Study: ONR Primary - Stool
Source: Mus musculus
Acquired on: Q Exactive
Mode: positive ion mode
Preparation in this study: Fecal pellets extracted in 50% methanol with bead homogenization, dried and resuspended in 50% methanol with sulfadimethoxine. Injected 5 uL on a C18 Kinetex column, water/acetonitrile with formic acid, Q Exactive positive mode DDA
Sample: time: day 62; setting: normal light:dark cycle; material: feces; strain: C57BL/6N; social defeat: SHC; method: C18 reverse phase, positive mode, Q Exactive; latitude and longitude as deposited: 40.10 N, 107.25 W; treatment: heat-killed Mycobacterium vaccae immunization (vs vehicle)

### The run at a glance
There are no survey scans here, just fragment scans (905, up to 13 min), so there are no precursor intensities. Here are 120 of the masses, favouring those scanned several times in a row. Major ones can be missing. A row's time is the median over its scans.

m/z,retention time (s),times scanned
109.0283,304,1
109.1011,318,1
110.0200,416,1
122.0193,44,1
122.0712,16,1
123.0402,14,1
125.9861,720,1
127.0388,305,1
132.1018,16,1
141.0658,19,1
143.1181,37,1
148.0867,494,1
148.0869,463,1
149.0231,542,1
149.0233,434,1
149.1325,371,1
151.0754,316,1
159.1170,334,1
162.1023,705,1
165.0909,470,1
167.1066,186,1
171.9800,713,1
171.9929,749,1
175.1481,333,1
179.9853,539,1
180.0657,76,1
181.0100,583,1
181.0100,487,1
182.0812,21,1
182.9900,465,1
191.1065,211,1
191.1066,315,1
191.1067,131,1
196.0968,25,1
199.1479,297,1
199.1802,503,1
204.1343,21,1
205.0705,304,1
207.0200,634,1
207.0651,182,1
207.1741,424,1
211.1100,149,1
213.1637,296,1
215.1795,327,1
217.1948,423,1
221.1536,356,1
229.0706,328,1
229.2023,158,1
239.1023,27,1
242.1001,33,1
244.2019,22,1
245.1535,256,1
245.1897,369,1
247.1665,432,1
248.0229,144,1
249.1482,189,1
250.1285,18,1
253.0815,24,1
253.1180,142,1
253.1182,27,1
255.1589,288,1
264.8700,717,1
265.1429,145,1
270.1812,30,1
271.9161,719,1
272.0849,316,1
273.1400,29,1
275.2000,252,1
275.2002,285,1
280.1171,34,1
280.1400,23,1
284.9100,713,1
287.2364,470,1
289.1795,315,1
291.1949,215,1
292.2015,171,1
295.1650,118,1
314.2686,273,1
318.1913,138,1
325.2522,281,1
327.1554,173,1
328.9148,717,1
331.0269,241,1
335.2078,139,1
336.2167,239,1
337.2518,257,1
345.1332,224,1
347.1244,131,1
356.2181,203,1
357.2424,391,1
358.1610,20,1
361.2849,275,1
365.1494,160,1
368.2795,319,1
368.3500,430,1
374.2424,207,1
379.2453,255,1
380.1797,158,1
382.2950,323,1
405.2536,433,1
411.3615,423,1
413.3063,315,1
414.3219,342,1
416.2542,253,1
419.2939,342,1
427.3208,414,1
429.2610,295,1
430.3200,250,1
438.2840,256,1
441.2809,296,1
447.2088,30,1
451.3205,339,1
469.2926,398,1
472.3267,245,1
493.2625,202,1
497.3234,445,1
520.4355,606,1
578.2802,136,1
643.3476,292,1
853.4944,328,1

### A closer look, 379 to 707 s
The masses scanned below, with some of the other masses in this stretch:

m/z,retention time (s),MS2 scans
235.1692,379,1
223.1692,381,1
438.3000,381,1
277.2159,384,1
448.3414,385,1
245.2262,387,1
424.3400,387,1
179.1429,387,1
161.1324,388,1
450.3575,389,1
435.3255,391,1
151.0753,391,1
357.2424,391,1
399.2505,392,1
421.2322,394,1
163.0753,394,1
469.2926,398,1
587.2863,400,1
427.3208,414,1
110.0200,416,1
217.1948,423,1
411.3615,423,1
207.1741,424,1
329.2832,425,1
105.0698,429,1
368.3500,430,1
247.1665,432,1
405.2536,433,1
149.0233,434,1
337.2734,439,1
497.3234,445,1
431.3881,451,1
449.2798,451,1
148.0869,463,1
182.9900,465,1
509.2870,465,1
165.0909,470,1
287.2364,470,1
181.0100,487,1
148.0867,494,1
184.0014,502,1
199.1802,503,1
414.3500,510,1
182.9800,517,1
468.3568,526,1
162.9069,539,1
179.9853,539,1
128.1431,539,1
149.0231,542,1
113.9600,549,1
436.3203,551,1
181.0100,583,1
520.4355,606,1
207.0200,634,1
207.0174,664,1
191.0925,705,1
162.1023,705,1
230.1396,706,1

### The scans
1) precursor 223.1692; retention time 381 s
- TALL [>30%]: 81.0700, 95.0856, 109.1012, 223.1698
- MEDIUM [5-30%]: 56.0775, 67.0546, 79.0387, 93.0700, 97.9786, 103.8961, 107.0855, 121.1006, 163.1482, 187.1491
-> The ion is C14H23O2+.
Annotated peaks:
  67.0546 = C5H7+ (C9H16O2 lost)
  81.0700 = C6H9+ (C8H14O2 lost)
  93.0700 = C7H9+ (C7H14O2 lost)
  95.0856 = C7H11+ (C7H12O2 lost)
  107.0855 = C8H11+ (C6H12O2 lost)
  109.1012 = C8H13+ (C6H10O2 lost)
  121.1006 = C9H13+ (C5H10O2 lost)
  163.1482 = C12H19+ (C2H4O2 lost)
  187.1491 = C14H19+ (2 H2O lost)
  223.1698 = C14H23O2+ (precursor)

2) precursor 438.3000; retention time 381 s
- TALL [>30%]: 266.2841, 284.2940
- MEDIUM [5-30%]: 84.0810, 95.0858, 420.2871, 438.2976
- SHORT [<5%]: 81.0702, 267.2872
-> [M+H]+ of LPE O-16:1, C21H44NO6P.
Annotated peaks:
  81.0702 = C6H9+
  84.0810 = C5H10N+
  95.0858 = C7H11+
  266.2841 = C18H36N+ (C3H9O6P lost)
  284.2940 = C18H38NO+ (C3H7O5P lost)
  420.2871 = C21H43NO5P+ (H2O lost)
  438.2976 = C21H45NO6P+ (precursor)

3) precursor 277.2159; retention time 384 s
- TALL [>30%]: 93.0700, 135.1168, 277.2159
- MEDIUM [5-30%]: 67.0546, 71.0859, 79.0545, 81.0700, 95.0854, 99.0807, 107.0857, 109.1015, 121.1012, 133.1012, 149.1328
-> The ion is C18H29O2+.
Annotated peaks:
  67.0546 = C5H7+
  71.0859 = C5H11+
  79.0545 = C6H7+ (C12H22O2 lost)
  81.0700 = C6H9+ (C12H20O2 lost)
  93.0700 = C7H9+ (C11H20O2 lost)
  95.0854 = C7H11+ (C11H18O2 lost)
  99.0807 = C6H11O+ (C12H18O lost)
  107.0857 = C8H11+ (C10H18O2 lost)
  109.1015 = C8H13+ (C10H16O2 lost)
  121.1012 = C9H13+ (C9H16O2 lost)
  133.1012 = C10H13+ (C8H16O2 lost)
  135.1168 = C10H15+ (C8H14O2 lost)
  149.1328 = C11H17+ (C7H12O2 lost)
  277.2159 = C18H29O2+ (precursor)

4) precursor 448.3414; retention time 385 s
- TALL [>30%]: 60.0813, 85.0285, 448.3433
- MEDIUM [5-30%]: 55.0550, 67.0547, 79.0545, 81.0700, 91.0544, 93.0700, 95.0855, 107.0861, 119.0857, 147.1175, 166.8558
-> Lipid CAR 20:4 (C27H45NO4, [M+H]+), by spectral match. (acylcarnitine).
Annotated peaks:
  60.0813 = C3H10N+
  67.0547 = C5H7+
  79.0545 = C6H7+
  81.0700 = C6H9+
  85.0285 = C4H5O2+
  91.0544 = C7H7+
  93.0700 = C7H9+
  95.0855 = C7H11+
  107.0861 = C8H11+
  119.0857 = C9H11+
  448.3433 = C27H46NO4+ (precursor)

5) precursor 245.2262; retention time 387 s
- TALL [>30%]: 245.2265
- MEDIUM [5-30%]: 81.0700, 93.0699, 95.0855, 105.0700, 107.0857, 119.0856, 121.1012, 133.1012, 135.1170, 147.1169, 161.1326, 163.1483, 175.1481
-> The ion is C18H29+.
Annotated peaks:
  81.0700 = C6H9+ (C12H20 lost)
  93.0699 = C7H9+ (C11H20 lost)
  95.0855 = C7H11+ (C11H18 lost)
  105.0700 = C8H9+ (C10H20 lost)
  107.0857 = C8H11+ (C10H18 lost)
  119.0856 = C9H11+ (C9H18 lost)
  121.1012 = C9H13+ (C9H16 lost)
  133.1012 = C10H13+ (C8H16 lost)
  135.1170 = C10H15+ (C8H14 lost)
  147.1169 = C11H15+ (C7H14 lost)
  161.1326 = C12H17+ (C6H12 lost)
  163.1483 = C12H19+ (C6H10 lost)
  175.1481 = C13H19+ (C5H10 lost)
  245.2265 = C18H29+ (precursor)

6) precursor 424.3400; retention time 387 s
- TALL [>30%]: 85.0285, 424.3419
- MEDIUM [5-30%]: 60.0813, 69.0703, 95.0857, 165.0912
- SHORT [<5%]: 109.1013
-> The ion is C25H46NO4+. Class: Fatty Acyls.
Annotated peaks:
  60.0813 = C3H10N+
  69.0703 = C5H9+
  85.0285 = C4H5O2+
  95.0857 = C7H11+
  109.1013 = C8H13+
  165.0912 = C10H13O2+
  424.3419 = C25H46NO4+ (precursor)

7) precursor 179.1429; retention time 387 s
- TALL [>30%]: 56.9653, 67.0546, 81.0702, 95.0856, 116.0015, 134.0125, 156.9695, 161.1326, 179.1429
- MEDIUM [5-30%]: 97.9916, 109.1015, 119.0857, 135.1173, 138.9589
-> The ion is C12H19O+.
Annotated peaks:
  67.0546 = C5H7+ (C7H12O lost)
  81.0702 = C6H9+ (C6H10O lost)
  95.0856 = C7H11+ (C5H8O lost)
  109.1015 = C8H13+ (C4H6O lost)
  119.0857 = C9H11+ (C3H8O lost)
  135.1173 = C10H15+ (C2H4O lost)
  161.1326 = C12H17+ (H2O lost)
  179.1429 = C12H19O+ (precursor)

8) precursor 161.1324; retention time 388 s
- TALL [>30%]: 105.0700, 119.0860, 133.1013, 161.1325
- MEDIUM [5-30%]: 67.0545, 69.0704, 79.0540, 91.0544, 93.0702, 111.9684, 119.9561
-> The ion is C12H17+.
Annotated peaks:
  67.0545 = C5H7+ (C7H10 lost)
  69.0704 = C5H9+ (C7H8 lost)
  79.0540 = C6H7+ (C6H10 lost)
  91.0544 = C7H7+ (C5H10 lost)
  93.0702 = C7H9+ (C5H8 lost)
  105.0700 = C8H9+ (C4H8 lost)
  119.0860 = C9H11+ (C3H6 lost)
  133.1013 = C10H13+ (C2H4 lost)
  161.1325 = C12H17+ (precursor)

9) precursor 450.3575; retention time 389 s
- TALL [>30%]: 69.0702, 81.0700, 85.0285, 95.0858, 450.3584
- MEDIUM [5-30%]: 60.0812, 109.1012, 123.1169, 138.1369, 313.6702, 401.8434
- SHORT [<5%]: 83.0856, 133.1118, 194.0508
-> The ion is C27H48NO4+.
Annotated peaks:
  60.0812 = C3H10N+
  69.0702 = C5H9+
  81.0700 = C6H9+
  83.0856 = C6H11+
  85.0285 = C4H5O2+
  95.0858 = C7H11+
  109.1012 = C8H13+
  123.1169 = C9H15+
  450.3584 = C27H48NO4+ (precursor)

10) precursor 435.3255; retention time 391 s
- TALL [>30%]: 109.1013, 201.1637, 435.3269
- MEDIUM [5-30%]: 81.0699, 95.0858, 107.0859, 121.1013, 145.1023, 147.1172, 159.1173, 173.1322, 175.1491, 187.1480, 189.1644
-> The ion is C30H43O2+. Class: Prenol lipids.
Annotated peaks:
  81.0699 = C6H9+
  95.0858 = C7H11+
  107.0859 = C8H11+
  109.1013 = C8H13+
  121.1013 = C9H13+
  147.1172 = C11H15+
  159.1173 = C12H15+
  173.1322 = C13H17+
  175.1491 = C13H19+
  187.1480 = C14H19+
  189.1644 = C14H21+
  201.1637 = C15H21+
  435.3269 = C30H43O2+ (precursor)

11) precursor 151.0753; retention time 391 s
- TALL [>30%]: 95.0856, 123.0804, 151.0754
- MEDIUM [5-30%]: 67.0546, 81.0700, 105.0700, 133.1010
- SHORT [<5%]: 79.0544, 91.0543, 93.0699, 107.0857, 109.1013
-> The ion is C9H11O2+.
Annotated peaks:
  67.0546 = C5H7+ (C4H4O2 lost)
  79.0544 = C6H7+ (C3H4O2 lost)
  81.0700 = C6H9+ (C3H2O2 lost)
  91.0543 = C7H7+ (C2H4O2 lost)
  93.0699 = C7H9+ (C2H2O2 lost)
  95.0856 = C7H11+ (C2O2 lost)
  105.0700 = C8H9+ (CH2O2 lost)
  107.0857 = C8H11+ (CO2 lost)
  123.0804 = C8H11O+ (CO lost)
  151.0754 = C9H11O2+ (precursor)

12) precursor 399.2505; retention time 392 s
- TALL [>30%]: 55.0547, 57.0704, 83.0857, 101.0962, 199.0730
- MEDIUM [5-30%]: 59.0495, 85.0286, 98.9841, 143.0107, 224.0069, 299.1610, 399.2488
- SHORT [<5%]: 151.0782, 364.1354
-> The ion is C18H40O7P+. Class: Organic phosphoric acids and derivatives.
Annotated peaks:
  55.0547 = C4H7+
  57.0704 = C4H9+
  59.0495 = C3H7O+
  83.0857 = C6H11+
  85.0286 = C4H5O2+
  98.9841 = H4O4P+
  101.0962 = C6H13O+
  143.0107 = C2H8O5P+
  199.0730 = C6H16O5P+
  299.1610 = C12H28O6P+ (C6H12O lost)
  399.2488 = C18H40O7P+ (precursor)

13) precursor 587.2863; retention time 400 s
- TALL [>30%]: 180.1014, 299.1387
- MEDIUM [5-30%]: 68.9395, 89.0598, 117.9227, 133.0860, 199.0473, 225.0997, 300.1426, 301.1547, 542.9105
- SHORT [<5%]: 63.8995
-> C33H39N4O6+; most likely C33H38N4O6 as [M+H]+. No structure assigned. Class: Tetrapyrroles and derivatives.
Annotated peaks:
  180.1014 = C10H14NO2+
  299.1387 = C17H19N2O3+
  301.1547 = C17H21N2O3+
Ranked candidates for C33H38N4O6 [M+H]+:
  C=CC1=C(C)C(=Cc2[nH]c(Cc3[nH]c(CC4NC(=O)C(C)=C4C=C)c(C)c3CCC(=O)O)c(CCC(=O)O)c2C)NC1=O: 44%
  not listed: 56%

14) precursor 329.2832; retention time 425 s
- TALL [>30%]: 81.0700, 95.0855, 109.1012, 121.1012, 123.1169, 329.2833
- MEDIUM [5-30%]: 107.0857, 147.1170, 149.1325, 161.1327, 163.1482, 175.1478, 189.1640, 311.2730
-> The ion is C23H37O+.
Annotated peaks:
  81.0700 = C6H9+
  95.0855 = C7H11+
  107.0857 = C8H11+
  109.1012 = C8H13+
  121.1012 = C9H13+
  123.1169 = C9H15+
  147.1170 = C11H15+ (C12H22O lost)
  149.1325 = C11H17+ (C12H20O lost)
  161.1327 = C12H17+ (C11H20O lost)
  163.1482 = C12H19+ (C11H18O lost)
  175.1478 = C13H19+ (C10H18O lost)
  189.1640 = C14H21+ (C9H16O lost)
  311.2730 = C23H35+ (H2O lost)
  329.2833 = C23H37O+ (precursor)

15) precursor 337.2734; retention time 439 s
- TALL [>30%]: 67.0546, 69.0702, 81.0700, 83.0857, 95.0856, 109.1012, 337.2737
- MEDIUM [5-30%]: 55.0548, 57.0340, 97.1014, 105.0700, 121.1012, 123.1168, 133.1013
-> The ion is C21H37O3+.
Annotated peaks:
  55.0548 = C4H7+
  57.0340 = C3H5O+
  67.0546 = C5H7+
  69.0702 = C5H9+
  81.0700 = C6H9+
  83.0857 = C6H11+
  95.0856 = C7H11+
  97.1014 = C7H13+
  105.0700 = C8H9+
  109.1012 = C8H13+
  121.1012 = C9H13+
  123.1168 = C9H15+
  133.1013 = C10H13+
  337.2737 = C21H37O3+ (precursor)

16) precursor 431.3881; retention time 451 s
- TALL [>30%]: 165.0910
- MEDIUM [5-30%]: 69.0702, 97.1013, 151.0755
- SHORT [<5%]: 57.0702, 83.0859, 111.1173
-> [M+H]+ of alpha-Tocopherol (C29H50O2); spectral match. Cc1c(C)c2c(c(C)c1O)CCC(C)(CCCC(C)CCCC(C)CCCC(C)C)O2 The spectrum does not place double bonds or branches. Belongs to Lipids and lipid-like molecules > Prenol lipids.
Annotated peaks:
  57.0702 = C4H9+
  83.0859 = C6H11+
  97.1013 = C7H13+
  111.1173 = C8H15+
  165.0910 = C10H13O2+

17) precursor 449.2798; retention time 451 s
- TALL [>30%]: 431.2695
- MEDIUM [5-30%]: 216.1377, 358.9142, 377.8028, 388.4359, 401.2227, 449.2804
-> The ion is C28H37N2O3+.
Annotated peaks:
  216.1377 = C14H18NO+
  401.2227 = C26H29N2O2+
  431.2695 = C28H35N2O2+ (H2O lost)
  449.2804 = C28H37N2O3+ (precursor)

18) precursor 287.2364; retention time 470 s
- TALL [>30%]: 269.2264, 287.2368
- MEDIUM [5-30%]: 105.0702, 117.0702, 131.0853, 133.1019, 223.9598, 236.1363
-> The ion is C20H31O+. Class: Fatty Acyls.
Annotated peaks:
  105.0702 = C8H9+ (C12H22O lost)
  117.0702 = C9H9+ (C11H22O lost)
  131.0853 = C10H11+ (C10H20O lost)
  133.1019 = C10H13+ (C10H18O lost)
  269.2264 = C20H29+ (H2O lost)
  287.2368 = C20H31O+ (precursor)

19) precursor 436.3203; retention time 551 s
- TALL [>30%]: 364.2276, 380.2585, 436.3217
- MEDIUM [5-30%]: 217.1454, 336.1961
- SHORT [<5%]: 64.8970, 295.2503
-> Formula C29H41NO2 ([M+H]+), rings plus double bonds: 10. No structure assigned.
Annotated peaks:
  336.1961 = C22H26NO2+ (C7H16 lost)
  364.2276 = C24H30NO2+ (C5H12 lost)
  380.2585 = C25H34NO2+ (C4H8 lost)
  436.3217 = C29H42NO2+ (precursor)

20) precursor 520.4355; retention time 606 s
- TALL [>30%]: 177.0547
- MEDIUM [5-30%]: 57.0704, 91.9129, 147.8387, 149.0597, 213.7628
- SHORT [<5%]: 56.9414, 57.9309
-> C32H58NO4+; most likely C32H54O4 as [M+NH4]+. No structure assigned.
Annotated peaks:
  57.0704 = C4H9+
  149.0597 = C9H9O2+
  177.0547 = C10H9O3+

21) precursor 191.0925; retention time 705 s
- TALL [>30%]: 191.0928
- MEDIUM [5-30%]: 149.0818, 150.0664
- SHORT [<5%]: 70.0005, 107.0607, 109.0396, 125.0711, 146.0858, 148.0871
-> The ion is C9H11N4O+.
Annotated peaks:
  107.0607 = C6H7N2+ (C3H4N2O lost)
  109.0396 = C5H5N2O+ (C4H6N2 lost)
  125.0711 = C6H9N2O+ (C3H2N2 lost)
  148.0871 = C8H10N3+ (HNCO lost)
  149.0818 = C7H9N4+ (C2H2O lost)
  150.0664 = C7H8N3O+ (C2H3N lost)
  191.0928 = C9H11N4O+ (precursor)

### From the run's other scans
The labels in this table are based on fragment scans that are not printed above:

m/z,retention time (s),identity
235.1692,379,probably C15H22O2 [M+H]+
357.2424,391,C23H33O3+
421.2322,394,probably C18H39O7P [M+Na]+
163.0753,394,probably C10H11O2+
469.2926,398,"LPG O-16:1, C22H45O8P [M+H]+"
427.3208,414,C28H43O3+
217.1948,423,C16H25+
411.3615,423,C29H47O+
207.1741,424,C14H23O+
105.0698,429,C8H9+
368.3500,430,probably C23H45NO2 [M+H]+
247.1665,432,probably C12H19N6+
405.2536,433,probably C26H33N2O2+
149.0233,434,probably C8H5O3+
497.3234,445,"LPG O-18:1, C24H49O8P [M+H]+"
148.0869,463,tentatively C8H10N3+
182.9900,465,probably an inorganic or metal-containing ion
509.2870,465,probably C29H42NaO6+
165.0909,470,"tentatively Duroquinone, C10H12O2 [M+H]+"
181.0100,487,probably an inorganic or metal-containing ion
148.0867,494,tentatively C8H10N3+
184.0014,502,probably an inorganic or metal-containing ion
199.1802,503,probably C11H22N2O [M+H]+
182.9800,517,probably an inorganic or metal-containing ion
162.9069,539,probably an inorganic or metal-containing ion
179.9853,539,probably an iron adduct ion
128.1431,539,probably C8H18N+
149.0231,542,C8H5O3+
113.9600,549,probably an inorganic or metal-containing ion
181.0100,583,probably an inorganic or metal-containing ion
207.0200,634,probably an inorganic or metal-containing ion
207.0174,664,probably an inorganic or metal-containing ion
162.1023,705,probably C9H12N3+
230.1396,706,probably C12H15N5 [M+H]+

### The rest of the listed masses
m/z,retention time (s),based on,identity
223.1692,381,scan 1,C14H23O2+
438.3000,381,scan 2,"LPE O-16:1, C21H44NO6P [M+H]+"
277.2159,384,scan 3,C18H29O2+
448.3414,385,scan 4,"putatively CAR 20:4, C27H45NO4 [M+H]+"
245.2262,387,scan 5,C18H29+
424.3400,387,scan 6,C25H46NO4+
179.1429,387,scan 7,C12H19O+
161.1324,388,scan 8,C12H17+
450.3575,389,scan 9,C27H48NO4+
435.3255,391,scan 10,C30H43O2+
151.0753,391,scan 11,C9H11O2+
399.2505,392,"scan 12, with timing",probably [M+H]+ of the molecule that gives 421.2322 (C18H39O7P)
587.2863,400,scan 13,probably C33H38N4O6 [M+H]+
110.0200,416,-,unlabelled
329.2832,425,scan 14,C23H37O+
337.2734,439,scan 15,C21H37O3+
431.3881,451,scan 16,"putatively alpha-Tocopherol or an isomer, C29H50O2 [M+H]+"
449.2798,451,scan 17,C28H37N2O3+
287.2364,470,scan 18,C20H31O+
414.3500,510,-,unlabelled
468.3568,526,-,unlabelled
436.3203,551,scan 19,probably C29H41NO2 [M+H]+
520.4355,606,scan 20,probably C32H54O4 [M+NH4]+
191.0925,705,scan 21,C9H11N4O+

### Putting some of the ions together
- At 394 s, 2 masses probably come from one molecule, C18H39O7P: 421.2322 [M+Na]+ and 399.2505 [M+H]+.